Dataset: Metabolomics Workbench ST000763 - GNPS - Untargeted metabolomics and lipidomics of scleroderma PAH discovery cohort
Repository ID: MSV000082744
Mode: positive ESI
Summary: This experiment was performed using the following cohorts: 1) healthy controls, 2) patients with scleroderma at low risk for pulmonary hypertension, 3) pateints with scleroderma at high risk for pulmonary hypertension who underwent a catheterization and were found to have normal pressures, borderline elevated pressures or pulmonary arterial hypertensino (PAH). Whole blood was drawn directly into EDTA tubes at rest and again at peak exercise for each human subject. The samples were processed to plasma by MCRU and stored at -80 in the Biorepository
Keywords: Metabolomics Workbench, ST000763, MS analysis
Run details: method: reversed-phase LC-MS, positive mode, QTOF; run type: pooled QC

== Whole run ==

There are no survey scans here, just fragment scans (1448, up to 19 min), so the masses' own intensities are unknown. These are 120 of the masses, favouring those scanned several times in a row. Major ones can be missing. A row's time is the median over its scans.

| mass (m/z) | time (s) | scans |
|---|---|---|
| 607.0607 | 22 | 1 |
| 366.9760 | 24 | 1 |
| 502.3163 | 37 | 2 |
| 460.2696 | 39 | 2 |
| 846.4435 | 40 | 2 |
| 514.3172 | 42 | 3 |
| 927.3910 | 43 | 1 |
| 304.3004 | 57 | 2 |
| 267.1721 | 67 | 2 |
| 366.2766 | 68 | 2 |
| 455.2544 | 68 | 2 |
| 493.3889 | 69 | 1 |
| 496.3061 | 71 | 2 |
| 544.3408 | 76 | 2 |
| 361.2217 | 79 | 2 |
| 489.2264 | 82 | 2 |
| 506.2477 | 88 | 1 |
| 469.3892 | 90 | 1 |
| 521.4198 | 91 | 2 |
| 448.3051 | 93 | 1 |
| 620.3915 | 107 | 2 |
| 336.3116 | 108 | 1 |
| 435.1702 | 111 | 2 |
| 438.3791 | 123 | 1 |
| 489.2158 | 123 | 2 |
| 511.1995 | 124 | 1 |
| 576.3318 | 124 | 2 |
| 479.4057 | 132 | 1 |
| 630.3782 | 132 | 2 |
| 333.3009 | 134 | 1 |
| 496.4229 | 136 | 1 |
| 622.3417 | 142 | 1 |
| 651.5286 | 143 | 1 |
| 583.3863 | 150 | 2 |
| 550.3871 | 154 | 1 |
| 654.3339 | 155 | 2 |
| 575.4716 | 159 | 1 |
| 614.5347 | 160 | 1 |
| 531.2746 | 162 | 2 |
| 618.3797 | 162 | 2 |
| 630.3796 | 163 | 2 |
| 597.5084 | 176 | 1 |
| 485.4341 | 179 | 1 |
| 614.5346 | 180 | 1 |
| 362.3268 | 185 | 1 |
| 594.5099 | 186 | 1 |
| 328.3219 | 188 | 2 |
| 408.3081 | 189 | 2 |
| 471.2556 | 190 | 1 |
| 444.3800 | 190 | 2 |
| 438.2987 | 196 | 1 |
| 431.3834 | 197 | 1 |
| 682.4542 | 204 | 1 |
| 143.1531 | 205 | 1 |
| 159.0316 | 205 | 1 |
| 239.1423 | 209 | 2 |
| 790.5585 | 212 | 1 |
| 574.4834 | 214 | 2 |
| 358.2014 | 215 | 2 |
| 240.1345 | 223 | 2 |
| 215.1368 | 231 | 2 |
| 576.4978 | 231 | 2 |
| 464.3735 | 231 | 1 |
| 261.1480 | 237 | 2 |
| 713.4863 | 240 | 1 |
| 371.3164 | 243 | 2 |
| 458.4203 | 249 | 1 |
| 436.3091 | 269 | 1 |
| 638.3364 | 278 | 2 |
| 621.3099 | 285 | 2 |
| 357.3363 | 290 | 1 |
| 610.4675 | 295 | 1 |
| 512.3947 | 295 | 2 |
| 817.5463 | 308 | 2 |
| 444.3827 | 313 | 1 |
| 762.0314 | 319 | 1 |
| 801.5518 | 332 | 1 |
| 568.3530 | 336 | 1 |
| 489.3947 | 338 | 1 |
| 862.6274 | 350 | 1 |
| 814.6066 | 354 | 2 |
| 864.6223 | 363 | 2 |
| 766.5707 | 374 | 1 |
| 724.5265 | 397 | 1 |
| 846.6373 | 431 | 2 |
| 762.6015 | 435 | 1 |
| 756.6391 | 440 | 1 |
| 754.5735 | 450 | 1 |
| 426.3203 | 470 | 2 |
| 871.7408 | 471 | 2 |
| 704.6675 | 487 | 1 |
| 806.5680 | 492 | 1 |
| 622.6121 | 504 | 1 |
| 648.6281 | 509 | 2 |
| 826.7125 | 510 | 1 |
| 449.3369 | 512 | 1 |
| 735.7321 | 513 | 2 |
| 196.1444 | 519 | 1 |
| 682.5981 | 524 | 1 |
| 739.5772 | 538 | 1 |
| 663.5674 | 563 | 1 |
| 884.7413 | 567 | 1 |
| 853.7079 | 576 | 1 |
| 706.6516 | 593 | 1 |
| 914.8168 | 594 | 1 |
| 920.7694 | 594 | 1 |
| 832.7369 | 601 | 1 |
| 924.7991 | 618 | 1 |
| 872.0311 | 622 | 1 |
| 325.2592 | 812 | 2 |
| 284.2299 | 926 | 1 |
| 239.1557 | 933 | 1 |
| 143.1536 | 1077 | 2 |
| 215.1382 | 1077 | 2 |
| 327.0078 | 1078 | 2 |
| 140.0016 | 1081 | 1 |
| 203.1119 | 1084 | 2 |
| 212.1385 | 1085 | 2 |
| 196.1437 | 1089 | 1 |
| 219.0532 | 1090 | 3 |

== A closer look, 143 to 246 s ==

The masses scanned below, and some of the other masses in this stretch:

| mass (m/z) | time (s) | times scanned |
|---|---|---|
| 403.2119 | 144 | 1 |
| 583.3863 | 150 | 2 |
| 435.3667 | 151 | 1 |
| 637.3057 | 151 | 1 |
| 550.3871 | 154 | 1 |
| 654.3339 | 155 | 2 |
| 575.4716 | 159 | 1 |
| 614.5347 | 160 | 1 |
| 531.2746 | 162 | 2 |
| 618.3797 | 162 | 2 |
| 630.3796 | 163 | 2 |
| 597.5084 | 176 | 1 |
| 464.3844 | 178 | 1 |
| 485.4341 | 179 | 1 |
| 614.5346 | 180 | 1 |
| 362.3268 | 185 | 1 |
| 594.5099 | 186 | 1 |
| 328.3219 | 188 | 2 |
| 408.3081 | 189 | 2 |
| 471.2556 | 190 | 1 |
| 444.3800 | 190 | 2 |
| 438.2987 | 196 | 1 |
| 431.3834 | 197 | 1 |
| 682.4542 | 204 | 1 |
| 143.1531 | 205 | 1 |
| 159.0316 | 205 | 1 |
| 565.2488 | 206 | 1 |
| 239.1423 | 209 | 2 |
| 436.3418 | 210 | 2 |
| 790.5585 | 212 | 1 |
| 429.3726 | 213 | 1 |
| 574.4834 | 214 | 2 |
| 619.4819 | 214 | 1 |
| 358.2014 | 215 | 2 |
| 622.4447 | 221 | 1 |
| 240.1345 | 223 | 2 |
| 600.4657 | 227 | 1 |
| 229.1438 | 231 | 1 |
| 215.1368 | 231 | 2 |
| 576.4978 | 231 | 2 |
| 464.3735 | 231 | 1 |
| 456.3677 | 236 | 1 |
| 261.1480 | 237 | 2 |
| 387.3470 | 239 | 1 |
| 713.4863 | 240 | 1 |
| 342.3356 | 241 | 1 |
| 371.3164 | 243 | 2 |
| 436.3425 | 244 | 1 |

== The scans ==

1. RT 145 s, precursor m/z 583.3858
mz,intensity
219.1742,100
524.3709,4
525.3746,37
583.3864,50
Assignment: Ion formula probably C33H51N4O5+.
Candidates for C33H47N3O5 [M+NH4]+, with the chance of each: CC(C)(C)c1cc(Cn2c(=O)[nH]c(=O)n(Cc3cc(C(C)(C)C)c(O)c(C(C)(C)C)c3)c2=O)cc(C(C)(C)C)c1O, p=46% | other, p=54%
Fragment ions: m/z 219.1742 C15H23O+ | m/z 583.3864 C33H51N4O5+ precursor

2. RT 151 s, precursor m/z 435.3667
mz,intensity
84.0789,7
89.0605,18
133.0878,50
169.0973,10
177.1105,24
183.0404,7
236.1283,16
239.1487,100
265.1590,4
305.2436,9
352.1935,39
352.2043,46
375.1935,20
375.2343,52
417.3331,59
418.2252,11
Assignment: Ion formula probably C24H51O6+. A better scan would help confirm this.

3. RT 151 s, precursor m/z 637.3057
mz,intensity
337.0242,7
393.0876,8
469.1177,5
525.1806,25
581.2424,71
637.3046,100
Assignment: Ion formula probably C33H51O8P2+. Another ion of the same compound would help confirm this.
Fragment ions: m/z 393.0876 C15H23O8P2+ | m/z 469.1177 C21H27O8P2+ (C12H24 lost) | m/z 525.1806 C25H35O8P2+ (C8H16 lost) | m/z 581.2424 C29H43O8P2+ (C4H8 lost) | m/z 637.3046 C33H51O8P2+ precursor

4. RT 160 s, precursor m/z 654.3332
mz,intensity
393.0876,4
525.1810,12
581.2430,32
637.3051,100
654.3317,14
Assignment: [M+NH4]+ of C33H50O8P2; best candidate, uncertain: CC(C)(C)c1ccc(OP2(=O)OCC3(CO2)COP(=O)(Oc2ccc(C(C)(C)C)cc2C(C)(C)C)OC3)c(C(C)(C)C)c1.
Candidates for C33H50O8P2 [M+NH4]+, with the chance of each: CC(C)(C)c1ccc(OP2(=O)OCC3(CO2)COP(=O)(Oc2ccc(C(C)(C)C)cc2C(C)(C)C)OC3)c(C(C)(C)C)c1, p=63% | other, p=37%
Fragment ions: m/z 393.0876 C15H23O8P2+ | m/z 525.1810 C25H35O8P2+ (C8H19N lost) | m/z 581.2430 C29H43O8P2+ (C4H11N lost) | m/z 637.3051 C33H51O8P2+ (NH3 lost) | m/z 654.3317 C33H54NO8P2+ precursor

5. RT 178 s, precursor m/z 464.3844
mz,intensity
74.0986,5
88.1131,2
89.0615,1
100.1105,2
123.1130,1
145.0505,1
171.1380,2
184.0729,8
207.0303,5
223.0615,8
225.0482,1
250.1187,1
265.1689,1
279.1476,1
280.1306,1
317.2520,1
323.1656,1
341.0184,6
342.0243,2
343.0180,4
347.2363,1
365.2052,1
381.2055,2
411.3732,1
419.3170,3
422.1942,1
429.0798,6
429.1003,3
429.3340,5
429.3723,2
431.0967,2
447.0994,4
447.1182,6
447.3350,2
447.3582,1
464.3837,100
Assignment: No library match. Formula: undetermined. Mass differences fit NH3 to 447.3582. By mass alone: 88.1131 C5H14N+.

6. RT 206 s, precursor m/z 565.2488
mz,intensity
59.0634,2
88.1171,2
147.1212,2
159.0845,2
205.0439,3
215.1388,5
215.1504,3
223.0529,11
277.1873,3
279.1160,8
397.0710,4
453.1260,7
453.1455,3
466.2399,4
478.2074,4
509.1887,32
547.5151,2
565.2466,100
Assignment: Precursor ion composition C28H31F2N8O3+; no structure assigned.
Fragment ions: m/z 215.1504 C9H19N4O2+ | m/z 277.1873 C12H21N8+ | m/z 397.0710 C17H9F2N7O3+• | m/z 453.1260 C20H15F2N8O3+ (C8H16 lost) | m/z 453.1455 C22H19F2N6O3+ (C6H12N2 lost) | m/z 466.2399 C26H30F2N5O+ (C2HN3O2 lost) | m/z 478.2074 C26H26F2N5O2+ (C2H5N3O lost) | m/z 509.1887 C24H23F2N8O3+ (C4H8 lost) | m/z 565.2466 C28H31F2N8O3+ precursor

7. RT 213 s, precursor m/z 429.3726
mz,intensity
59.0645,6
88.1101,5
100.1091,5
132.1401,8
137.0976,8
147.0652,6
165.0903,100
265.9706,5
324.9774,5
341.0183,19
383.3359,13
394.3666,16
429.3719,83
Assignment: Composition C29H49O2+; not identified further.
Fragment ions: m/z 165.0903 C10H13O2+ | m/z 429.3719 C29H49O2+ precursor

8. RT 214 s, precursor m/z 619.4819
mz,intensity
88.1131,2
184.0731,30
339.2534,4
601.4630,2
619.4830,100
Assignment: Level 3: SM 28:1;O2 | C33H67N2O6P | [M+H]+.
Fragment ions: m/z 88.1131 C5H14N+ | m/z 184.0731 C5H15NO4P+ | m/z 619.4830 C33H68N2O6P+ precursor

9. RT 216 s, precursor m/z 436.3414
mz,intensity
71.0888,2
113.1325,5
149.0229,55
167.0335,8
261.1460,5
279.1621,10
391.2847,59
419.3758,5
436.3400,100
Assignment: C26H46NO4+; most likely C26H42O4 as [M+NH4]+. No structure assigned. Likely class: Benzene and substituted derivatives.
Fragment ions: m/z 113.1325 C8H17+ | m/z 149.0229 C8H5O3+ | m/z 167.0335 C8H7O4+ | m/z 391.2847 C24H39O4+ (C2H7N lost) | m/z 436.3400 C26H46NO4+ precursor

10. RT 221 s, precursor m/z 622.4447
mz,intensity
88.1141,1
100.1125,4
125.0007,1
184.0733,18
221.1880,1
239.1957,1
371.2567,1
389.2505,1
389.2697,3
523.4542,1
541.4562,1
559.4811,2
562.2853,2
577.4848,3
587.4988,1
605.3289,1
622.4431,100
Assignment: Level 3: PC 24:0 | C32H64NO8P | [M+H]+. Sum composition; the individual chains are not resolved.
Fragment ions: m/z 100.1125 C6H14N+ | m/z 125.0007 C2H6O4P+ | m/z 184.0733 C5H15NO4P+ | m/z 371.2567 C17H40O6P+ | m/z 622.4431 C32H65NO8P+ precursor

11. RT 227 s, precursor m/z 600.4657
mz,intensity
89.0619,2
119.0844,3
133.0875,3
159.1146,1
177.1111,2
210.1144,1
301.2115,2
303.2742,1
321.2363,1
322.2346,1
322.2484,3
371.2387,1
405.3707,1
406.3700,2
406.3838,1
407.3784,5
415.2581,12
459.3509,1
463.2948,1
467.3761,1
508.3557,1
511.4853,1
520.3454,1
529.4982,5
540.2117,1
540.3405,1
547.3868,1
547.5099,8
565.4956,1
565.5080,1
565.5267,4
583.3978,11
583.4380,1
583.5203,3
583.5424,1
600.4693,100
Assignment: Composition C30H66NO10+; not identified further. A better scan would help confirm this.

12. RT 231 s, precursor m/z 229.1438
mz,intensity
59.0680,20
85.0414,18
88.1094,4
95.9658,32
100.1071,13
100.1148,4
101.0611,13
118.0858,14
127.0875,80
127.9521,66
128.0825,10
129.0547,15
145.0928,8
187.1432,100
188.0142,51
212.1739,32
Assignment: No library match. Formula: undetermined.

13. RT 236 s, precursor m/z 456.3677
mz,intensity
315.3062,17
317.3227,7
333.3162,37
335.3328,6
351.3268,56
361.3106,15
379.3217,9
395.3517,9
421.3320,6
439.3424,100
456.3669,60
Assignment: C26H50NO5+; most likely C26H46O5 as [M+NH4]+. No structure assigned. Likely class: Fatty Acyls.
Candidates for C26H46O5 [M+NH4]+, with the chance of each: CCCCCCCCCCCCCCCCCC=C1CC(CO)(COC(C)=O)OC1=O, p=46% | other, p=54%
Fragment ions: m/z 315.3062 C23H39+ | m/z 333.3162 C23H41O+ (C3H9NO4 lost) | m/z 335.3328 C23H43O+ (C3H7NO4 lost) | m/z 351.3268 C23H43O2+ (C3H7NO3 lost) | m/z 361.3106 C24H41O2+ | m/z 379.3217 C24H43O3+ (C2H7NO2 lost) | m/z 395.3517 C25H47O3+ (CH3NO2 lost) | m/z 421.3320 C26H45O4+ (H2O + NH3 lost) | m/z 439.3424 C26H47O5+ (NH3 lost) | m/z 456.3669 C26H50NO5+ precursor

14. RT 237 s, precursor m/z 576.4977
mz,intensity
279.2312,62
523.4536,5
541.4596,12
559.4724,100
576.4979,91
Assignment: C36H66NO4+; most likely C36H62O4 as [M+NH4]+. No structure assigned. Likely class: Fatty Acyls.
Fragment ions: m/z 279.2312 C18H31O2+ | m/z 523.4536 C36H59O2+ (2 H2O + NH3 lost) | m/z 541.4596 C36H61O3+ (H2O + NH3 lost) | m/z 559.4724 C36H63O4+ (NH3 lost) | m/z 576.4979 C36H66NO4+ precursor

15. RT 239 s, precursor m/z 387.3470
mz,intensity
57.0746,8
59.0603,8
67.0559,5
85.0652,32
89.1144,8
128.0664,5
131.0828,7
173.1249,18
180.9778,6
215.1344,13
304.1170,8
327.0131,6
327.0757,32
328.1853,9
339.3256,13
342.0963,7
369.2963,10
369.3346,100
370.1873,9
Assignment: C23H47O4+; most likely C23H46O4 as [M+H]+. No structure assigned. Likely class: Fatty Acyls.
Candidates for C23H46O4 [M+H]+, with the chance of each: [3-hydroxy-2-(hydroxymethyl)-2-methylpropyl] octadecanoate, CCCCCCCCCCCCCCCCCC(=O)OCC(C)(CO)CO, p=34% | other, p=66%
Fragment ions: m/z 85.0652 C5H9O+ | m/z 339.3256 C22H43O2+ (CH4O2 lost) | m/z 369.3346 C23H45O3+ (H2O lost)

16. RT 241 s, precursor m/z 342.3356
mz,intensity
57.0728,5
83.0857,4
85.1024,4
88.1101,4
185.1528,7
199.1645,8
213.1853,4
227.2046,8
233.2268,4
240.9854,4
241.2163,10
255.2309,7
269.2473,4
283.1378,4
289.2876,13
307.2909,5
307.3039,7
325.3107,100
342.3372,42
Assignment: Composition C21H44NO2+; not identified further.
Fragment ions: m/z 83.0857 C6H11+ | m/z 185.1528 C11H21O2+ (C10H23N lost) | m/z 213.1853 C13H25O2+ (C8H19N lost) | m/z 241.2163 C15H29O2+ (C6H15N lost) | m/z 255.2309 C16H31O2+ (C5H13N lost) | m/z 269.2473 C17H33O2+ (C4H11N lost) | m/z 289.2876 C21H37+ (2 H2O + NH3 lost) | m/z 325.3107 C21H41O2+ (NH3 lost) | m/z 342.3372 C21H44NO2+ precursor

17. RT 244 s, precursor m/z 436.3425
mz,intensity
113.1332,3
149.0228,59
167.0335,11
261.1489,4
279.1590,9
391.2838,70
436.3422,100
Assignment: C26H46NO4+; most likely C26H42O4 as [M+NH4]+. No structure assigned. Likely class: Benzene and substituted derivatives.
Fragment ions: m/z 113.1332 C8H17+ | m/z 149.0228 C8H5O3+ | m/z 167.0335 C8H7O4+ | m/z 279.1590 C16H23O4+ (C10H23N lost) | m/z 391.2838 C24H39O4+ (C2H7N lost) | m/z 436.3422 C26H46NO4+ precursor

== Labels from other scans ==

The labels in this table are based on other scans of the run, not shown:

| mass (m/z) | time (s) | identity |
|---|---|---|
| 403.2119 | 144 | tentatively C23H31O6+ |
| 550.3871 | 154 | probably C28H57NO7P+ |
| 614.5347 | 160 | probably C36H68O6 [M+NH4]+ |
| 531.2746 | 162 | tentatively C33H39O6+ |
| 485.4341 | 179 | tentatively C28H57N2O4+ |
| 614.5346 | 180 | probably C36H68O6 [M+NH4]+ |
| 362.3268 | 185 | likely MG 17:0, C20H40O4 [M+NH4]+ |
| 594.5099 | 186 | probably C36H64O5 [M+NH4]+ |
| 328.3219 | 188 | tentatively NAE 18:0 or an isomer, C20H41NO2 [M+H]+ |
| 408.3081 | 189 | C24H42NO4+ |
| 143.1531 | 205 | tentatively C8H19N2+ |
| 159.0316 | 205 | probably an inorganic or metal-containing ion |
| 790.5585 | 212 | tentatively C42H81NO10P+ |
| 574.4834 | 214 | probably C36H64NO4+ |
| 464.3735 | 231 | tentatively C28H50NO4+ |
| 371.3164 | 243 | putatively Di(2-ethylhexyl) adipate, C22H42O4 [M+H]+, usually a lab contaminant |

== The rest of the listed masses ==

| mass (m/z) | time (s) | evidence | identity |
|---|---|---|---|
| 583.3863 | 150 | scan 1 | tentatively C33H51N4O5+ |
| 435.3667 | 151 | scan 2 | tentatively C24H51O6+ |
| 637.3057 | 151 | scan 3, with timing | probably [M+H]+ of the molecule that gives 654.3339 (C33H50O8P2), usually a lab contaminant |
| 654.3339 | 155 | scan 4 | tentatively CC(C)(C)c1ccc(OP2(=O)OCC3(CO2)COP(=O)(Oc2ccc(C(C)(C)C)cc2C(C)(C)C)OC3)c(C(C)(C)C)c1, C33H50O8P2 [M+NH4]+, usually a lab contaminant |
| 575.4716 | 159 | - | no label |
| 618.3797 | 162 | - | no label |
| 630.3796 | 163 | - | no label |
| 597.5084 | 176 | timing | probably [M+H]+ of the molecule that gives 614.5346 (C36H68O6) |
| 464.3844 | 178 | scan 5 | no label |
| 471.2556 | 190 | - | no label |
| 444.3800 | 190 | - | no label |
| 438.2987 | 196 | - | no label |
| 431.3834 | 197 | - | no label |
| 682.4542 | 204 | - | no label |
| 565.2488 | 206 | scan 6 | C28H31F2N8O3+ |
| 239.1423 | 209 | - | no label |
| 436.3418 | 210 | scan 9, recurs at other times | probably C26H42O4 [M+NH4]+ (perhaps background, or a peak's tail) |
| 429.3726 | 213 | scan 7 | C29H49O2+ |
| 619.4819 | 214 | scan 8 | SM 28:1;O2, C33H67N2O6P [M+H]+ |
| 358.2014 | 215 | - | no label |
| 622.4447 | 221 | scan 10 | PC 24:0, C32H64NO8P [M+H]+ |
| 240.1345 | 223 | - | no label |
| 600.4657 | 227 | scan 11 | probably C30H66NO10+ |
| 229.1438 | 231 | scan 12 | no label |
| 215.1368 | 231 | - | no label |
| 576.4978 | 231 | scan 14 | probably C36H62O4 [M+NH4]+ |
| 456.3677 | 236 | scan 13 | probably C26H46O5 [M+NH4]+ |
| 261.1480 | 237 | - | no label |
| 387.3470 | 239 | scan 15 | probably C23H46O4 [M+H]+ |
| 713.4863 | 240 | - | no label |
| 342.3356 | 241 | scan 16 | C21H44NO2+ |
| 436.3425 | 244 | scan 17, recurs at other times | probably C26H42O4 [M+NH4]+ (perhaps background, or a peak's tail) |

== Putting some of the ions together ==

- At 155 s, 2 masses probably come from one molecule, tentatively CC(C)(C)c1ccc(OP2(=O)OCC3(CO2)COP(=O)(Oc2ccc(C(C)(C)C)cc2C(C)(C)C)OC3)c(C(C)(C)C)c1 (C33H50O8P2), usually a lab contaminant: 654.3339 [M+NH4]+ and 637.3057 [M+H]+.
- At 180 s, 2 masses probably come from one molecule, C36H68O6: 614.5346 [M+NH4]+ and 597.5084 [M+H]+.